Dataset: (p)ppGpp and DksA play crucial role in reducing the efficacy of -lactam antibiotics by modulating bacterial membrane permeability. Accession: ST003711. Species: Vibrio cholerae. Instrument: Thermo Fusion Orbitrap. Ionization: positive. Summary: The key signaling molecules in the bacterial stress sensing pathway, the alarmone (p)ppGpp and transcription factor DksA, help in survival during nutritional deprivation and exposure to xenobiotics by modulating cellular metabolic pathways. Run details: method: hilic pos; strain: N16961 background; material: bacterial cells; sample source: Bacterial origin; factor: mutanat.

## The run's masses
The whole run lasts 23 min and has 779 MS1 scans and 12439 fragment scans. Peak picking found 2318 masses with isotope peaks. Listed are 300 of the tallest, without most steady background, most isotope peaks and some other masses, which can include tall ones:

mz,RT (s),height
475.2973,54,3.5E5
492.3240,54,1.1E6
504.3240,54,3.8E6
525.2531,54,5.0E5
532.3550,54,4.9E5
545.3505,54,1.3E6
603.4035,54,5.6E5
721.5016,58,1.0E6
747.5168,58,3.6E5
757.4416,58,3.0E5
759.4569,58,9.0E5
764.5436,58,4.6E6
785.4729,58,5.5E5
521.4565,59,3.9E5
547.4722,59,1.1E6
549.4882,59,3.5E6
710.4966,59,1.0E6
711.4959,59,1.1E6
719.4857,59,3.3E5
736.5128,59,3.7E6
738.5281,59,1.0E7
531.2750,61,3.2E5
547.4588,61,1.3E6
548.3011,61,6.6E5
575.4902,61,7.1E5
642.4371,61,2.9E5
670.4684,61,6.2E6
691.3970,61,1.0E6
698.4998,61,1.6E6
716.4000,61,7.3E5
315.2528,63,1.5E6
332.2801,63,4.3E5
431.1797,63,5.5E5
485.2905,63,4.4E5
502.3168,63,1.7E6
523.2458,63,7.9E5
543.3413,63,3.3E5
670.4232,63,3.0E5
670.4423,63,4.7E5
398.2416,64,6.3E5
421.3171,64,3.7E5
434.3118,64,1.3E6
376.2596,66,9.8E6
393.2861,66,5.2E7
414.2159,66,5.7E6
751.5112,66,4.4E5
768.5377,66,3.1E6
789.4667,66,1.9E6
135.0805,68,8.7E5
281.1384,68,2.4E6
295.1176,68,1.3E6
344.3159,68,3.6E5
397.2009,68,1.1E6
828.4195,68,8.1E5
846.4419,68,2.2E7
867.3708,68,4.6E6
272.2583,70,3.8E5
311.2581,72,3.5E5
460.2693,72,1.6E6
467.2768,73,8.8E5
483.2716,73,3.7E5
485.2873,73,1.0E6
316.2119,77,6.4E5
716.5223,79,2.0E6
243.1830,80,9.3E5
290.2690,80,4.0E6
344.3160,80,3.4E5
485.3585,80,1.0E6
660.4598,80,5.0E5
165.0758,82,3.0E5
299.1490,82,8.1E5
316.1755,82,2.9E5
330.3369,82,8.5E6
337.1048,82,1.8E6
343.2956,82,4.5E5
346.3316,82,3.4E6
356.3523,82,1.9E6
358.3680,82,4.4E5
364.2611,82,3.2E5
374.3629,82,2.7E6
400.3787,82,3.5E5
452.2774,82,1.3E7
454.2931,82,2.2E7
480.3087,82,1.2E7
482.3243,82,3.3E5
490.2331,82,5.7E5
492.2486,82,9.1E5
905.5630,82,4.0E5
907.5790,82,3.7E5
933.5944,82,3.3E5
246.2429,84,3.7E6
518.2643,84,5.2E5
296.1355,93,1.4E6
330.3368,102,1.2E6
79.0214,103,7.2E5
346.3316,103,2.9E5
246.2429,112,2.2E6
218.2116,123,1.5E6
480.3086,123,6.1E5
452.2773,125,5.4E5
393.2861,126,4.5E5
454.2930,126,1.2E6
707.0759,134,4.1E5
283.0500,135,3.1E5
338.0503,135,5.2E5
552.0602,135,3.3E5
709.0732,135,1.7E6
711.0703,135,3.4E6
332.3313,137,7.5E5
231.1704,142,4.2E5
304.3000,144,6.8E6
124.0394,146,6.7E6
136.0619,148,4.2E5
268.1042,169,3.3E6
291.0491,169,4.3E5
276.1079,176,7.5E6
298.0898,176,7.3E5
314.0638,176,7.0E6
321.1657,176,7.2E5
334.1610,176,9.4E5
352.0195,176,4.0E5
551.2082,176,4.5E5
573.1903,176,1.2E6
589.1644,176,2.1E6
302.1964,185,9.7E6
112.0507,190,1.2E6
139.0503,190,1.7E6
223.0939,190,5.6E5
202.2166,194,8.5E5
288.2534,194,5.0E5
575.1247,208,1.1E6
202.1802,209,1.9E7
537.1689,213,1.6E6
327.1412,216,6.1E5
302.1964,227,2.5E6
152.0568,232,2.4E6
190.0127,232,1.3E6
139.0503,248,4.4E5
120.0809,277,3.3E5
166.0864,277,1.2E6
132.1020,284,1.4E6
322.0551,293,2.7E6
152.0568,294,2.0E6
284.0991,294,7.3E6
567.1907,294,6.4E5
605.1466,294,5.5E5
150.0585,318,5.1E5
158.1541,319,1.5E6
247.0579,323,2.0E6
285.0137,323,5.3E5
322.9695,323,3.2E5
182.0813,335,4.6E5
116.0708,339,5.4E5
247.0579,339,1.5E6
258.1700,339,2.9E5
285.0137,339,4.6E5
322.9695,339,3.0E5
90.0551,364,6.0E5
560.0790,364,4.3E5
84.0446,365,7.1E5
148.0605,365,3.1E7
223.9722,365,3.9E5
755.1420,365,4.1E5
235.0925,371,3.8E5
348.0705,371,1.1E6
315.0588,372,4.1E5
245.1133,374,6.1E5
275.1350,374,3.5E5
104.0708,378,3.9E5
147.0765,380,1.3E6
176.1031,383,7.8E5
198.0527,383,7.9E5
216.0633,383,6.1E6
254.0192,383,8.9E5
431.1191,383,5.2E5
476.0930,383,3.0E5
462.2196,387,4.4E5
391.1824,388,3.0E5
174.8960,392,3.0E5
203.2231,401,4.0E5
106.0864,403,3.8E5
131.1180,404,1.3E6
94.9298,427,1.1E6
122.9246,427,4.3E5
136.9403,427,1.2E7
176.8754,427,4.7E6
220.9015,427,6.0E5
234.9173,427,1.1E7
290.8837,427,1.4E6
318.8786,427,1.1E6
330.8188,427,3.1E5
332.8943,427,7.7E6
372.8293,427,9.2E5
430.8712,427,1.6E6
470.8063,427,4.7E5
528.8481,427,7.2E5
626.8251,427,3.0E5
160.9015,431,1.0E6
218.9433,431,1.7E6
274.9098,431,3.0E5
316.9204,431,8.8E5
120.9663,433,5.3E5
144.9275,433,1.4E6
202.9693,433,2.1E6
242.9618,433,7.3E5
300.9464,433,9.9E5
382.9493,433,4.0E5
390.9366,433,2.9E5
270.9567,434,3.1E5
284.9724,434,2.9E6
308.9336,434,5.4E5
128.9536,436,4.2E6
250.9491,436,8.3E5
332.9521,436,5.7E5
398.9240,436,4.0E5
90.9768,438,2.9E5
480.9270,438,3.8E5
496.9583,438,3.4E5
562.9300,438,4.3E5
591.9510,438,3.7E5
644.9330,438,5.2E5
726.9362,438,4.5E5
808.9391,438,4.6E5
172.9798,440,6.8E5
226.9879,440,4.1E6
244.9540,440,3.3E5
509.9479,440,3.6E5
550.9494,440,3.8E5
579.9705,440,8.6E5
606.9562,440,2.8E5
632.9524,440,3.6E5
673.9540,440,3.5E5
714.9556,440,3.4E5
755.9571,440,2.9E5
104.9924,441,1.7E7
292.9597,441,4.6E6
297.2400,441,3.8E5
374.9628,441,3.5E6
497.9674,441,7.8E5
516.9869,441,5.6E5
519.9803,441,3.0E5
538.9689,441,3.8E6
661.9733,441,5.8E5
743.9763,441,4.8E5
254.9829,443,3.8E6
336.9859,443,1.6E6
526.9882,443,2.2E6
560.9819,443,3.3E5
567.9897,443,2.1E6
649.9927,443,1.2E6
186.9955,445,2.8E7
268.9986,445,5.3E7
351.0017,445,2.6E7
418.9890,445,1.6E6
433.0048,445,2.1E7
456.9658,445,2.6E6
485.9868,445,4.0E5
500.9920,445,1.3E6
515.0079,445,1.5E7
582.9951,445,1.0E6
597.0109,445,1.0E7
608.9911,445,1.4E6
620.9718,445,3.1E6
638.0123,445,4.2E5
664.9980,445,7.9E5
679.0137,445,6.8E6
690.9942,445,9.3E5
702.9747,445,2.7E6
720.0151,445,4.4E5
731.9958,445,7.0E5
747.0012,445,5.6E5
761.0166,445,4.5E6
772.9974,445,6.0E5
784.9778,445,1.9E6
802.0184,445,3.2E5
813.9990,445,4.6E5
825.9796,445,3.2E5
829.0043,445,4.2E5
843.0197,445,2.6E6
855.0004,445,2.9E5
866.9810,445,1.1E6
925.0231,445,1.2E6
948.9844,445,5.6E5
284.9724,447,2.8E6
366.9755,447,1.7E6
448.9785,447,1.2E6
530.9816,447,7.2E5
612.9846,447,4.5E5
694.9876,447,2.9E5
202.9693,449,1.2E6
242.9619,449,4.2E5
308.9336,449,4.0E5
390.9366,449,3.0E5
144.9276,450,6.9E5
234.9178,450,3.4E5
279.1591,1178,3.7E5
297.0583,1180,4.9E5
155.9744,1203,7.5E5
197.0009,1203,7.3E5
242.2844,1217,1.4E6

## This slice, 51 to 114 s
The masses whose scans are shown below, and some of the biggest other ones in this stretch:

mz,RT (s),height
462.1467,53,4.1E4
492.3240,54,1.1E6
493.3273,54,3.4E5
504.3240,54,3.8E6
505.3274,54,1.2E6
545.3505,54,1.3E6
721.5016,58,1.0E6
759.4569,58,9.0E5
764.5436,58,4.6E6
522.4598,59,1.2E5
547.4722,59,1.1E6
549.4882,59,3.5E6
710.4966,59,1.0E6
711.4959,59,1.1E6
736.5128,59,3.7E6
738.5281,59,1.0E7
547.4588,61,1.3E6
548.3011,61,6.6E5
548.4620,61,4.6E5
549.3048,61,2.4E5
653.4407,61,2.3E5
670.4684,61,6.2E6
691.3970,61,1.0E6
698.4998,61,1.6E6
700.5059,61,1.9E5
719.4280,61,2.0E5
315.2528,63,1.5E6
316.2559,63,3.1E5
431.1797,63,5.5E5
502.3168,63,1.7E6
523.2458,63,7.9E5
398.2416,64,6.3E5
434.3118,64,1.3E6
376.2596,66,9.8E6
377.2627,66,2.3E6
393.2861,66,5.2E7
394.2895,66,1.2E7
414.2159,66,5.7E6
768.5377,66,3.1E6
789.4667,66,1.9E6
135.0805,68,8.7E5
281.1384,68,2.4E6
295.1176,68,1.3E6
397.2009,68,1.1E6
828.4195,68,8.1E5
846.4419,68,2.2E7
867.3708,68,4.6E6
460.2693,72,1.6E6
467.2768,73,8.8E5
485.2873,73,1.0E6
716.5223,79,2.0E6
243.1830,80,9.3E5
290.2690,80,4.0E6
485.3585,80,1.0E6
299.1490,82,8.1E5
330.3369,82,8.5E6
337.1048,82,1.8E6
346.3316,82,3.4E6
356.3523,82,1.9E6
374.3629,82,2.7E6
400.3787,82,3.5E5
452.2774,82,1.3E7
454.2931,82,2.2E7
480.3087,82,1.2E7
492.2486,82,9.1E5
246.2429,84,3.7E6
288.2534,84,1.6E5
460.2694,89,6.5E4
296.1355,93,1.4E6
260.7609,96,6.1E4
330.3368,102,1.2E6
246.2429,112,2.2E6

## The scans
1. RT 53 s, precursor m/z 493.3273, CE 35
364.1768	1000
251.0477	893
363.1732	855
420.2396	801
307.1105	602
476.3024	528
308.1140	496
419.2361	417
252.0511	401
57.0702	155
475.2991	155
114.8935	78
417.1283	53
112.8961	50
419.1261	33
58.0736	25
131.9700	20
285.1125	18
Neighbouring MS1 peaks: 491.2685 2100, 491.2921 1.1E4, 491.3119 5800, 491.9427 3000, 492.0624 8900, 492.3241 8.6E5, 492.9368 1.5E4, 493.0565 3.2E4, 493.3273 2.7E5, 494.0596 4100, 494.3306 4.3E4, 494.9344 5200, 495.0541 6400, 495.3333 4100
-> Ion formula C28H47NO4P+; adduct and structure open. What was isolated is the M+1 isotope of that ion.

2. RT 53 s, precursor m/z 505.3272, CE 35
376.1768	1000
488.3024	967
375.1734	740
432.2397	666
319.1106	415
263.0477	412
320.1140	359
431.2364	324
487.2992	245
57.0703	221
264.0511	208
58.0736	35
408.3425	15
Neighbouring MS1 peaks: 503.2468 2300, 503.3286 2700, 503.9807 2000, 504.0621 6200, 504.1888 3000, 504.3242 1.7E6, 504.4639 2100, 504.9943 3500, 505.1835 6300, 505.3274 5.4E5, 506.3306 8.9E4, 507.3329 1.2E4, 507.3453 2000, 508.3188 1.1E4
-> Ion formula probably C29H47NO4P+. What was isolated is the M+1 isotope of that ion.

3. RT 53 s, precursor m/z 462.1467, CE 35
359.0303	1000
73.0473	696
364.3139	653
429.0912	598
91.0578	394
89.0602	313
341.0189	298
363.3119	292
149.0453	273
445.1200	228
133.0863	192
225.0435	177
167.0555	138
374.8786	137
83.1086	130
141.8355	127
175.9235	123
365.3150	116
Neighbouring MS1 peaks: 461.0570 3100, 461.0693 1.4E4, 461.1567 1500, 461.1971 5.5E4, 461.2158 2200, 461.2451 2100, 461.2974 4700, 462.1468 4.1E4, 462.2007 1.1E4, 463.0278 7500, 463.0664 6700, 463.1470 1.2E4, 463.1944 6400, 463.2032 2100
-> Likely siloxane background ion. Confidence 0.95.

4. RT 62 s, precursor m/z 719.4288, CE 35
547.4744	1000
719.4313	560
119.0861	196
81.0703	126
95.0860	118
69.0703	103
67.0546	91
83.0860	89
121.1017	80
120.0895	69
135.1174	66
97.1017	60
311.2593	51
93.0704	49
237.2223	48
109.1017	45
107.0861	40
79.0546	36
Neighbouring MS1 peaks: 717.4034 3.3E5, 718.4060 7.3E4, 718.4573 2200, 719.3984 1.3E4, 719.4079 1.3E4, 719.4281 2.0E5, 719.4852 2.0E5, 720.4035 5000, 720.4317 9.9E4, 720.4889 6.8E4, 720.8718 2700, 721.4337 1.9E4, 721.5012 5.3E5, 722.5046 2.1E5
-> Ion formula probably C42H64KO7+. Another ion of the same compound would help confirm this. The spectrum may be mixed.

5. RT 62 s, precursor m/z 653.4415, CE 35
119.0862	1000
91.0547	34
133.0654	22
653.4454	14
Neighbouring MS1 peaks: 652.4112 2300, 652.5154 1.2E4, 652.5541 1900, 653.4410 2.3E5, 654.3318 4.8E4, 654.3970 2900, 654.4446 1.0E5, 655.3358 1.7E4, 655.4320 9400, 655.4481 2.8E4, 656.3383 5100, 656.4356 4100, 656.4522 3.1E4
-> Ion formula probably C40H61O7+. Another ion of the same compound would help confirm this. Confidence 0.75.
Peak assignments: 653.4454 C40H61O7+ (precursor) | 119.0862 C9H11+

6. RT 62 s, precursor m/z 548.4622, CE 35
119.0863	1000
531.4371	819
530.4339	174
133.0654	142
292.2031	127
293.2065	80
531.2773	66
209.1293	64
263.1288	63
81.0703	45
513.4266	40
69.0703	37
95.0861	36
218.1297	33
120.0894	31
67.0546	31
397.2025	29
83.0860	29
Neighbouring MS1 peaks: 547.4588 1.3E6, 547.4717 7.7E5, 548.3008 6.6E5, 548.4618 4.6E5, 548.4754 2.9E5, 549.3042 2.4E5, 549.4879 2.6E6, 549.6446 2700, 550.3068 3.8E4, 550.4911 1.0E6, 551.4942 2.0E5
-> Ion C32H59N4O3+, likely [M+NH4]+ of C32H55N3O3; structure open. What was isolated is the M+1 isotope of that ion. Confidence 0.77. The spectrum may be mixed.

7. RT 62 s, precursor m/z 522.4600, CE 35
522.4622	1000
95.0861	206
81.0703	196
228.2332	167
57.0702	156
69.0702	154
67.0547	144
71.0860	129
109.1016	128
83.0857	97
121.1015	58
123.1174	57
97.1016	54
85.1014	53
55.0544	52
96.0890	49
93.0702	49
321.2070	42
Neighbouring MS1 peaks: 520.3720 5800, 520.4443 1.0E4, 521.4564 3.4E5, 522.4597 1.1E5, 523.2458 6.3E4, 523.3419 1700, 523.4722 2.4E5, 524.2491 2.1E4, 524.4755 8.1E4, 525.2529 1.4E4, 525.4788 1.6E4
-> Ion formula probably C33H61O4+.

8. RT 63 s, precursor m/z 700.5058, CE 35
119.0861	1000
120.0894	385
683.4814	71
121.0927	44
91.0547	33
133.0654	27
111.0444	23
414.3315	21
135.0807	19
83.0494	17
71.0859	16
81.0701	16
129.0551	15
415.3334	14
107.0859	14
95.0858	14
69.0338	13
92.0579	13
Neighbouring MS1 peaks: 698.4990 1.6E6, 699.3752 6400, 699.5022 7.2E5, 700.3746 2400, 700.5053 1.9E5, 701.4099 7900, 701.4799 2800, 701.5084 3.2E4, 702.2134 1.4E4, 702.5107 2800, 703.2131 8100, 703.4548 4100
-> Ion formula probably C42H68NO7+. What was isolated is the M+2 isotope of that ion. Confidence 0.65.

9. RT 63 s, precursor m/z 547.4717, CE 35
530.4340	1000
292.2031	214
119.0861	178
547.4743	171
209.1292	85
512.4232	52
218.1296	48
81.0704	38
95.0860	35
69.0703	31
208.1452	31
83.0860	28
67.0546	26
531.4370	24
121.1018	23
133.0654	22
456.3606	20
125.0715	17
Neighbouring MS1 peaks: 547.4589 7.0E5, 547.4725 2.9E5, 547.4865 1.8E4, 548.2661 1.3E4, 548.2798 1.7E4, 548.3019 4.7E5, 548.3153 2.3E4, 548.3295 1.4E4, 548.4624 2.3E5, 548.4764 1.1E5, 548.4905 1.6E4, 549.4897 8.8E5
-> Ion formula C35H63O4+; adduct and structure open. A better scan would help confirm this. The spectrum may be mixed.

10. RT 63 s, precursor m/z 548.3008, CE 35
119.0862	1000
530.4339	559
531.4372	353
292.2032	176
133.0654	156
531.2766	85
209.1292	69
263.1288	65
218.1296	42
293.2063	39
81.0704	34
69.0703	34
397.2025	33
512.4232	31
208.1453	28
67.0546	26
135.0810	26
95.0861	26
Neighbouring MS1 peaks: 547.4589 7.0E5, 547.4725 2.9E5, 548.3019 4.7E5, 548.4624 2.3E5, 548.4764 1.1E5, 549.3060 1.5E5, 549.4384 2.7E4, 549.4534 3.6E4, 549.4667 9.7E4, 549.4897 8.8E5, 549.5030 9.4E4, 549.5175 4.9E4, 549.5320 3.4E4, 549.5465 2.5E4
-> Ion formula probably C25H46N3O8S+. The call may need more than this one scan. Confidence 0.77. The spectrum may be mixed.
Peak assignments: 531.2766 C25H43N2O8S+ | 292.2032 C16H26N3O2+ | 263.1288 C15H19O4+ | 218.1296 C12H16N3O+ | 209.1292 C11H17N2O2+ | 133.0654 C9H9O+ | 119.0862 C9H11+
Structure candidates for C25H45N3O8S [M+H]+, most likely first: CCCCCCCCCCCCOC(=O)CCSCC(NC(=O)CCC(N)C(=O)O)C(=O)NCC(=O)O (in silico), p=0.15 | not listed, p=0.85

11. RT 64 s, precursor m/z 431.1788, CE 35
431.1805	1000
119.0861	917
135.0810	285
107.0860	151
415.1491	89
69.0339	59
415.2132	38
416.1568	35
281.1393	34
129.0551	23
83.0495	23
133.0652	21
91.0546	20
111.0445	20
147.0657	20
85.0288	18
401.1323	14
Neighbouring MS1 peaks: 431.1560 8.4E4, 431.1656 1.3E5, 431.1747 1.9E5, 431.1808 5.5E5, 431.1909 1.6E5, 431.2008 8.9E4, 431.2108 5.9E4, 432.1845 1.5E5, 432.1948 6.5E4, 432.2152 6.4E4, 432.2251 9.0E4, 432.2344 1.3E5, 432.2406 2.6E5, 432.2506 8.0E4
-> Tentatively CC(C)(C)c1ccc2oc(-c3ccc(-c4nc5cc(C(C)(C)C)ccc5o4)s3)nc2c1 (C26H26N2O2S, [M+H]+). Confidence 0.54. Class: Benzoxazoles. A better scan would help confirm this. The spectrum may be mixed.
Peak assignments: 431.1805 C26H27N2O2S+ (precursor) | 415.1491 C25H23N2O2S+ | 135.0810 C9H11O+ | 119.0861 C9H11+ | 107.0860 C8H11+ | 69.0339 C4H5O+
Structure candidates for C26H26N2O2S [M+H]+, most likely first: CC(C)(C)c1ccc2oc(-c3ccc(-c4nc5cc(C(C)(C)C)ccc5o4)s3)nc2c1, p=0.54 | CC1(C)CCN2CCC(C)(C)c3c2c1cc1cc(-c2nc4ccccc4s2)c(=O)oc31, p=0.04 | not listed, p=0.42

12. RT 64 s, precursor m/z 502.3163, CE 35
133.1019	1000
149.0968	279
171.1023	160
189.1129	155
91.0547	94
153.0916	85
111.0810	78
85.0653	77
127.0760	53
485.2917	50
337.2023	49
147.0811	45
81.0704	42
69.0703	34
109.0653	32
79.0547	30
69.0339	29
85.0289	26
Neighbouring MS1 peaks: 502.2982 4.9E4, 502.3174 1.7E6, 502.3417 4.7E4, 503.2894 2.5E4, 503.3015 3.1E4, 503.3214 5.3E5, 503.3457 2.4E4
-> [M+NH4]+ of C29H40O6; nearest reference CCCc1ccc(C2OC(C(O)CO)C3OC(c4ccc(CCC)cc4)OC(CCC)C3O2)cc1, or a close isomer. Belongs to Benzene and substituted derivatives.
Peak assignments: 485.2917 C29H41O6+ | 189.1129 C9H17O4+ | 171.1023 C9H15O3+ | 153.0916 C9H13O2+ | 149.0968 C10H13O+ | 147.0811 C10H11O+ | 133.1019 C10H13+ | 109.0653 C7H9O+ | 91.0547 C7H7+ | 85.0653 C5H9O+ | 79.0547 C6H7+

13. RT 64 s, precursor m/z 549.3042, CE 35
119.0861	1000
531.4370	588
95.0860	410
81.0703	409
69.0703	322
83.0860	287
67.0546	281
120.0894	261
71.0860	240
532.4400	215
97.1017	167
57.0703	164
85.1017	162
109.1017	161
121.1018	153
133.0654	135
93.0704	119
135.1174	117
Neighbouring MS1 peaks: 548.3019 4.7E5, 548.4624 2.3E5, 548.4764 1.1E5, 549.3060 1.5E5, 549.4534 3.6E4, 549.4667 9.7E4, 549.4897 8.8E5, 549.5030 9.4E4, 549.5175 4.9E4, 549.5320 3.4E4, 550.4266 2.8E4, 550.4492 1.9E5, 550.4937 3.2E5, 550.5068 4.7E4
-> No annotation. The spectrum may be mixed.

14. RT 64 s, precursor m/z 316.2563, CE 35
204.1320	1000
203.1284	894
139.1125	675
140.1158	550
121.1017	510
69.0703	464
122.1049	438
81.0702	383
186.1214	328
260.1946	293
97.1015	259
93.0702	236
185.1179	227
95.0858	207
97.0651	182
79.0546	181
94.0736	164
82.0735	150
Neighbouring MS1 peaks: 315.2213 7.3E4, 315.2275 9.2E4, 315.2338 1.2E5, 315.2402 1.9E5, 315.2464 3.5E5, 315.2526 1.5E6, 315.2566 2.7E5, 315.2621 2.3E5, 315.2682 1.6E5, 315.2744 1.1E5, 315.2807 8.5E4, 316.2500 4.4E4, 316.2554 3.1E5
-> Ion formula C18H35O4+; adduct and structure open. Confidence 0.98. Class: Fatty Acyls. What was isolated is the M+1 isotope of that ion. The spectrum may be mixed.

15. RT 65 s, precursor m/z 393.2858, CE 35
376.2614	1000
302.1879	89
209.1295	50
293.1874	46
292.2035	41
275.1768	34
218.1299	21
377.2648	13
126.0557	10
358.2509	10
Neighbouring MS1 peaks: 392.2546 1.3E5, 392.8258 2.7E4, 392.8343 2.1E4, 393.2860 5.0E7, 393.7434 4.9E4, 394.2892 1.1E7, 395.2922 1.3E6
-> Tentatively CC(C)(C)C(=O)Nc1cc(NC(=O)C(C)(C)C)cc(NC(=O)C(C)(C)C)c1 (C21H33N3O3, [M+NH4]+). Confidence 0.66. Class: Benzene and substituted derivatives.
Peak assignments: 376.2614 C21H34N3O3+ | 293.1874 C16H25N2O3+ | 292.2035 C16H26N3O2+ | 209.1295 C11H17N2O2+
Structure candidates for C21H33N3O3 [M+NH4]+, most likely first: CC(C)(C)C(=O)Nc1cc(NC(=O)C(C)(C)C)cc(NC(=O)C(C)(C)C)c1, p=0.66 | N-[3,5-bis(2-methylbutanoylamino)phenyl]-2-methylbutanamide, CCC(C)C(=O)Nc1cc(NC(=O)C(C)CC)cc(NC(=O)C(C)CC)c1, p=0.05 | not listed, p=0.29

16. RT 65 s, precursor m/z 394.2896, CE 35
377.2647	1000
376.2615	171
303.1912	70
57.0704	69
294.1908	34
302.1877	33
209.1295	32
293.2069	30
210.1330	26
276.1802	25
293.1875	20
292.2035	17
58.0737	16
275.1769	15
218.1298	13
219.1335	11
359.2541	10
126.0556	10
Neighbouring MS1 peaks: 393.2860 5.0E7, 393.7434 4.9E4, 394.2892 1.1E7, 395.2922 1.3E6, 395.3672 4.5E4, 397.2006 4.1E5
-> Ion formula probably C21H37N4O3+. What was isolated is the M+1 isotope of that ion.

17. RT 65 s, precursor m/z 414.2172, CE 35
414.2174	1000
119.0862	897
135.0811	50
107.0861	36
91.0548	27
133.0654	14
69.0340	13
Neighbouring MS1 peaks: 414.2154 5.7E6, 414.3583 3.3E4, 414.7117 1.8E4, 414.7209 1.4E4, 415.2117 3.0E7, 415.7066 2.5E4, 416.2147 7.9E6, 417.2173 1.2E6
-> Elutes with scan 15, and together they fit one molecule, C21H33N3O3, as [M+NH4]+ there and [M+K]+ here. Tentatively CC(C)(C)C(=O)Nc1cc(NC(=O)C(C)(C)C)cc(NC(=O)C(C)(C)C)c1 (C21H33N3O3, [M+K]+). Confidence 0.59. Class: Benzene and substituted derivatives. Another ion of the same compound would help confirm this.
Peak assignments: 414.2174 C21H33KN3O3+ (precursor) | 135.0811 C9H11O+ | 119.0862 C9H11+ | 107.0861 C8H11+

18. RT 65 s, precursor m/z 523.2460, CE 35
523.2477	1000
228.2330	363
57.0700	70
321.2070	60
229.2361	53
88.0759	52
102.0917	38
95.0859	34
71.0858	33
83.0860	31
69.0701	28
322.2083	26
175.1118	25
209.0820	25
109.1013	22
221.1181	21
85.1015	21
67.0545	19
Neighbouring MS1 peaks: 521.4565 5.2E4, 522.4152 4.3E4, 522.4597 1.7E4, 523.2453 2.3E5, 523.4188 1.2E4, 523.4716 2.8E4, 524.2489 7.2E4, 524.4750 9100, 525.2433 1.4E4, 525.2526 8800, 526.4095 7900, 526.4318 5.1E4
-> Comes out with scan 12, and the two masses fit one molecule, C29H40O6, as [M+NH4]+ there and [M+K]+ here. From this scan alone: Ion formula probably C22H45KO9P+. Another ion of the same compound would help confirm this.

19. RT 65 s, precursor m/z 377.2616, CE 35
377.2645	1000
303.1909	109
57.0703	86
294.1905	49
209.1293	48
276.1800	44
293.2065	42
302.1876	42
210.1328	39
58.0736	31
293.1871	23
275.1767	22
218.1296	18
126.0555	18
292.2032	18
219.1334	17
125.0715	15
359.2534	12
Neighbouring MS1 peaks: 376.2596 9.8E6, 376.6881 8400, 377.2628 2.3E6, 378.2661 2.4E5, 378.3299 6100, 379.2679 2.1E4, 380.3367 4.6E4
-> Ion formula C21H34N3O3+; adduct and structure open. What was isolated is the M+1 isotope of that ion.

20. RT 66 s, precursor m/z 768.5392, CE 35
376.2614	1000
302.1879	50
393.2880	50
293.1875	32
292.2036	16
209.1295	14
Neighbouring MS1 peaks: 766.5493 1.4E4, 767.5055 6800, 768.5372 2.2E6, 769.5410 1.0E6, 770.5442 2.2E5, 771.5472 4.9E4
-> Appears at about the same time as scan 15, and the two masses fit one molecule, C21H33N3O3, as [M+NH4]+ there and [2M+NH4]+ here. Tentatively CC(C)(C)C(=O)Nc1cc(NC(=O)C(C)(C)C)cc(NC(=O)C(C)(C)C)c1 (C21H33N3O3, [2M+NH4]+). Confidence 0.56. Class: Benzene and substituted derivatives. Another ion of the same compound would help confirm this.
Peak assignments: 393.2880 C21H37N4O3+ | 376.2614 C21H34N3O3+ | 302.1879 C17H24N3O2+

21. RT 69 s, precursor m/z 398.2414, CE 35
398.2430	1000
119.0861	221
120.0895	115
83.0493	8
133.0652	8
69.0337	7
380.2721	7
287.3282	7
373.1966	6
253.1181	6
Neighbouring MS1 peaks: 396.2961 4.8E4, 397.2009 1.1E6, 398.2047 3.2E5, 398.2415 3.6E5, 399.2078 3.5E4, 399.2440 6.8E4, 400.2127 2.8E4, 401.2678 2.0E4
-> Appears at about the same time as scan 15, and together they fit one molecule, C21H33N3O3, as [M+NH4]+ there and [M+Na]+ here. Tentatively CC(C)(C)C(=O)Nc1cc(NC(=O)C(C)(C)C)cc(NC(=O)C(C)(C)C)c1 (C21H33N3O3, [M+Na]+). Confidence 0.61. Class: Benzene and substituted derivatives. Another ion of the same compound would help confirm this.
Peak assignments: 398.2430 C21H33N3NaO3+ (precursor) | 119.0861 C9H11+

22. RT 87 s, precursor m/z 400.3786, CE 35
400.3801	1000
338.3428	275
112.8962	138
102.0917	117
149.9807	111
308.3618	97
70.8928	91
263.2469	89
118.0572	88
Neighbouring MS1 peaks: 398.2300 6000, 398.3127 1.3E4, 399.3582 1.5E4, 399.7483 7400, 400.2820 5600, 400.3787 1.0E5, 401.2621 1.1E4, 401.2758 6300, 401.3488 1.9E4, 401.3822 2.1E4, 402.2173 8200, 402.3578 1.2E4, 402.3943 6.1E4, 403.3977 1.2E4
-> Ion formula C24H50NO3+; adduct and structure open.

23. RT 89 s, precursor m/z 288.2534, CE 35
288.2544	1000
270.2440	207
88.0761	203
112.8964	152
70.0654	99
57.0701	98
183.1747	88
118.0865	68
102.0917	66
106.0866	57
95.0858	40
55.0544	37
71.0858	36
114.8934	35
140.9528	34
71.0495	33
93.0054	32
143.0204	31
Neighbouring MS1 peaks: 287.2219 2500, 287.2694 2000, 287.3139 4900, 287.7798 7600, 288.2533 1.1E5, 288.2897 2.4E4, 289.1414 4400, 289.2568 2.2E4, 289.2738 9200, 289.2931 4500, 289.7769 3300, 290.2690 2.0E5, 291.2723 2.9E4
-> Ion C16H34NO3+, likely [M+H]+ of C16H33NO3; structure open. A better scan would help confirm this. Confidence 0.72.
Peak assignments: 288.2544 C16H34NO3+ (precursor) | 270.2440 C16H32NO2+ | 183.1747 C12H23O+ | 118.0865 C5H12NO2+ | 106.0866 C4H12NO2+ | 102.0917 C5H12NO+ | 95.0858 C7H11+ | 88.0761 C4H10NO+ | 71.0858 C5H11+ | 71.0495 C4H7O+ | 70.0654 C4H8N+ | 57.0701 C4H9+ | 55.0544 C4H7+
Structure candidates for C16H33NO3 [M+H]+, most likely first: Lauryl diethanolamide, CCCCCCCCCCCC(=O)N(CCO)CCO, p=0.22 | N-(1,3-dihydroxybutan-2-yl)dodecanamide, CCCCCCCCCCCC(=O)NC(CO)C(C)O, p=0.03 | not listed, p=0.75

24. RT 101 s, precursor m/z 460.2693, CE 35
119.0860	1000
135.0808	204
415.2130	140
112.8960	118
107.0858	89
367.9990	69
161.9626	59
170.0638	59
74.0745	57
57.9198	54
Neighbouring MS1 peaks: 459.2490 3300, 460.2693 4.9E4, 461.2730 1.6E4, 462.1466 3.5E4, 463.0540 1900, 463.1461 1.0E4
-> Neutral losses: C2H7N to 415.2130. Ranked ion formulas (unconfirmed): C26H38NO6+, score 0.62. Assuming C26H38NO6+: assigned product ions: 415.2130 C24H31O6+, 135.0808 C9H11O+, 119.0860 C9H11+, 107.0858 C8H11+.

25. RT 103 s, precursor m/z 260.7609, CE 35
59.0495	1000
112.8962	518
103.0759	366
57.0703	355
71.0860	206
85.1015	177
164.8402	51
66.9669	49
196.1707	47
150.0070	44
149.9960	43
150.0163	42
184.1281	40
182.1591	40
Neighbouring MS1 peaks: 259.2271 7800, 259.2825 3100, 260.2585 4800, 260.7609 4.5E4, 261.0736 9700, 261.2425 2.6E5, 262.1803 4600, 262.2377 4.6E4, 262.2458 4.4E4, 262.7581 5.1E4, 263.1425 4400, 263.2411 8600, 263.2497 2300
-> Unassigned. The spectrum may be mixed.

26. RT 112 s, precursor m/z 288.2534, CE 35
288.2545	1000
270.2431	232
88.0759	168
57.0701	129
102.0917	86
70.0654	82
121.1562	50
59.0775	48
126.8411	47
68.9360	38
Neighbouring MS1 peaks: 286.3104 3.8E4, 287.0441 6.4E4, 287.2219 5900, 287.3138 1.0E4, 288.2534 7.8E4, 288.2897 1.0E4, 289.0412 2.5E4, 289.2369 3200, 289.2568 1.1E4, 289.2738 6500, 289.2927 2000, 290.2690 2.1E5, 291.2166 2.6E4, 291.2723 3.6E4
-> Ion formula C16H34NO3+; adduct and structure open. Confidence 1.00.
Peak assignments: 288.2545 C16H34NO3+ (precursor) | 270.2431 C16H32NO2+ | 102.0917 C5H12NO+ | 88.0759 C4H10NO+ | 70.0654 C4H8N+ | 57.0701 C4H9+

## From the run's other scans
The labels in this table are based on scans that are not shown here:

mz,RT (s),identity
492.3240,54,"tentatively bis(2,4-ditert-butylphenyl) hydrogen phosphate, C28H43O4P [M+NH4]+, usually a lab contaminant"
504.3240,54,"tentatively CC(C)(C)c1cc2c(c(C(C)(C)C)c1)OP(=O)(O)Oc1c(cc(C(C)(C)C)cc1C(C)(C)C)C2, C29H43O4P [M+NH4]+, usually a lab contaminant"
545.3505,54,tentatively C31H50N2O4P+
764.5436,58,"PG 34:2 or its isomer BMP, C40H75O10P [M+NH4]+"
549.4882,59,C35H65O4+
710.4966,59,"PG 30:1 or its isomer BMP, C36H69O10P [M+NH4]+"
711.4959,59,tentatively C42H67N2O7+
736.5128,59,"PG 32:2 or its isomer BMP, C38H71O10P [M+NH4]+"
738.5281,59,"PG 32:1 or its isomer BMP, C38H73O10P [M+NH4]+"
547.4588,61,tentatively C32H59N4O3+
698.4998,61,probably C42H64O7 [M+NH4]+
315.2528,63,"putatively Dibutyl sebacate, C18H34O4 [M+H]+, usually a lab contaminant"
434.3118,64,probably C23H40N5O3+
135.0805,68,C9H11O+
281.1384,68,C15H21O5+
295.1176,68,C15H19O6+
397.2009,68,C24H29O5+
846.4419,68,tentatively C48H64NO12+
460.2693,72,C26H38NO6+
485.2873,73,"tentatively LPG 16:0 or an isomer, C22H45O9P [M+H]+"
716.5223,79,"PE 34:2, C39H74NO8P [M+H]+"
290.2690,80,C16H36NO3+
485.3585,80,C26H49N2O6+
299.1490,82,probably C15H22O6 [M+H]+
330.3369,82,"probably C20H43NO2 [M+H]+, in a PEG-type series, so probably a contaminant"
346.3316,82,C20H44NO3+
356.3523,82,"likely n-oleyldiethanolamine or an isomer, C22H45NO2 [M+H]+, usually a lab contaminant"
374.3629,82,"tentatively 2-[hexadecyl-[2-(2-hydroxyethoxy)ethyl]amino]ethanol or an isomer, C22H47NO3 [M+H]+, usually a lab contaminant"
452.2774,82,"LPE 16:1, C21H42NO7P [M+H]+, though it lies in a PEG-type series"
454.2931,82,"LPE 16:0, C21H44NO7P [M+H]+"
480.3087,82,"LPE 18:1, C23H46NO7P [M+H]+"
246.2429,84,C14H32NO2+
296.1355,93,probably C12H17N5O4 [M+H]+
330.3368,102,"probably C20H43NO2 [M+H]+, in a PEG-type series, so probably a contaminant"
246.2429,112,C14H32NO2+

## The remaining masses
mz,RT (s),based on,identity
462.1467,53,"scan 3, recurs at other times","probably a siloxane background ion (perhaps background, or a peak's tail)"
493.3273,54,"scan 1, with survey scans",probably an isotope peak of 492.3240
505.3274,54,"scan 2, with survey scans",probably an isotope peak of 504.3240
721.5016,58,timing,probably [M+H]+ of the molecule that gives 738.5281 (PG 32:1 or its isomer BMP)
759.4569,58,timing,probably [M+K]+ of the molecule that gives 738.5281 (PG 32:1 or its isomer BMP)
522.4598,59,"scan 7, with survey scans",probably an isotope peak of 521.4565
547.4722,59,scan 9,probably C35H63O4+ (the spectrum may be mixed)
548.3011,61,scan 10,tentatively C25H46N3O8S+ (the spectrum may be mixed)
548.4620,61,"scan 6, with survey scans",probably an isotope peak of 547.4588
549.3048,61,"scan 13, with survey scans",probably an isotope peak of 548.3011
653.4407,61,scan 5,"tentatively C40H61O7+, which with 670.4684 and 691.3970 fits [M+H]+ of C40H60O7"
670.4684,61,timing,probably [M+NH4]+ of the molecule that gives 653.4407 (tentatively C40H60O7)
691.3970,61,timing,probably [M+K]+ of the molecule that gives 653.4407 (tentatively C40H60O7)
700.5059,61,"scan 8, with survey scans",probably an isotope peak of 698.4998
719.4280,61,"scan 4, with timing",probably [M+K]+ of the molecule that gives 698.4998 (C42H64O7)
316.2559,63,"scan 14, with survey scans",probably an isotope peak of 315.2528
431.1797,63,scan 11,"tentatively CC(C)(C)c1ccc2oc(-c3ccc(-c4nc5cc(C(C)(C)C)ccc5o4)s3)nc2c1, C26H26N2O2S [M+H]+ (the spectrum may be mixed), usually a lab contaminant"
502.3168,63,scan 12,"tentatively CCCc1ccc(C2OC(C(O)CO)C3OC(c4ccc(CCC)cc4)OC(CCC)C3O2)cc1 or an isomer, C29H40O6 [M+NH4]+"
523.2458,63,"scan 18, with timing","tentatively C22H45KO9P+, though it may just be [M+K]+ of the molecule that gives 502.3168 (C29H40O6)"
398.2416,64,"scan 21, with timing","probably [M+Na]+ of the molecule that gives 393.2861 (C21H33N3O3), usually a lab contaminant"
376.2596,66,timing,"probably [M+H]+ of the molecule that gives 393.2861 (C21H33N3O3), usually a lab contaminant"
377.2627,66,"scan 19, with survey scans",probably an isotope peak of 376.2596
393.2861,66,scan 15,"tentatively CC(C)(C)C(=O)Nc1cc(NC(=O)C(C)(C)C)cc(NC(=O)C(C)(C)C)c1, C21H33N3O3 [M+NH4]+, usually a lab contaminant"
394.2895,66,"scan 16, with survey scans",probably an isotope peak of 393.2861
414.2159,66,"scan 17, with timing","probably [M+K]+ of the molecule that gives 393.2861 (C21H33N3O3), usually a lab contaminant"
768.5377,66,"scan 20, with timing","probably [2M+NH4]+ of the molecule that gives 393.2861 (C21H33N3O3), usually a lab contaminant"
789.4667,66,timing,"probably [2M+K]+ of the molecule that gives 393.2861 (C21H33N3O3), usually a lab contaminant"
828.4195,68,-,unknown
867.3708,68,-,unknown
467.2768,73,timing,probably [M+H-H2O]+ of the molecule that gives 485.2873 (tentatively LPG 16:0 or an isomer)
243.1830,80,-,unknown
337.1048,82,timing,probably [M+K]+ of the molecule that gives 299.1490 (C15H22O6)
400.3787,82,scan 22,probably C24H50NO3+
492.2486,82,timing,probably [M+K]+ of the molecule that gives 454.2931 (LPE 16:0)
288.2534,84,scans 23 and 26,probably C16H33NO3 [M+H]+
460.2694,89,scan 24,unknown
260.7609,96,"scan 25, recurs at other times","unknown (perhaps background, or a peak's tail)"

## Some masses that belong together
- At 59 s, 3 masses probably come from one molecule, PG 32:1 or its isomer BMP (C38H73O10P): 738.5281 [M+NH4]+, 721.5016 [M+H]+ and 759.4569 [M+K]+.
- At 61 s, 2 masses probably come from one molecule, C42H64O7: 698.4998 [M+NH4]+ and 719.4280 [M+K]+.
- At 61 s, 3 masses probably come from one molecule, C40H60O7: 653.4407 [M+H]+, 670.4684 [M+NH4]+ and 691.3970 [M+K]+.
- At 66 s, 6 masses probably come from one molecule, tentatively CC(C)(C)C(=O)Nc1cc(NC(=O)C(C)(C)C)cc(NC(=O)C(C)(C)C)c1 (C21H33N3O3), usually a lab contaminant: 393.2861 [M+NH4]+, 376.2596 [M+H]+, 398.2416 [M+Na]+, 414.2159 [M+K]+, 768.5377 [2M+NH4]+ and 789.4667 [2M+K]+.
- At 73 s, 2 masses probably come from one molecule, tentatively LPG 16:0 or an isomer (C22H45O9P): 485.2873 [M+H]+ and 467.2768 [M+H-H2O]+.
- At 82 s, 2 masses probably come from one molecule, LPE 16:0 (C21H44NO7P): 454.2931 [M+H]+ and 492.2486 [M+K]+.
- At 82 s, 2 masses probably come from one molecule, C15H22O6: 299.1490 [M+H]+ and 337.1048 [M+K]+.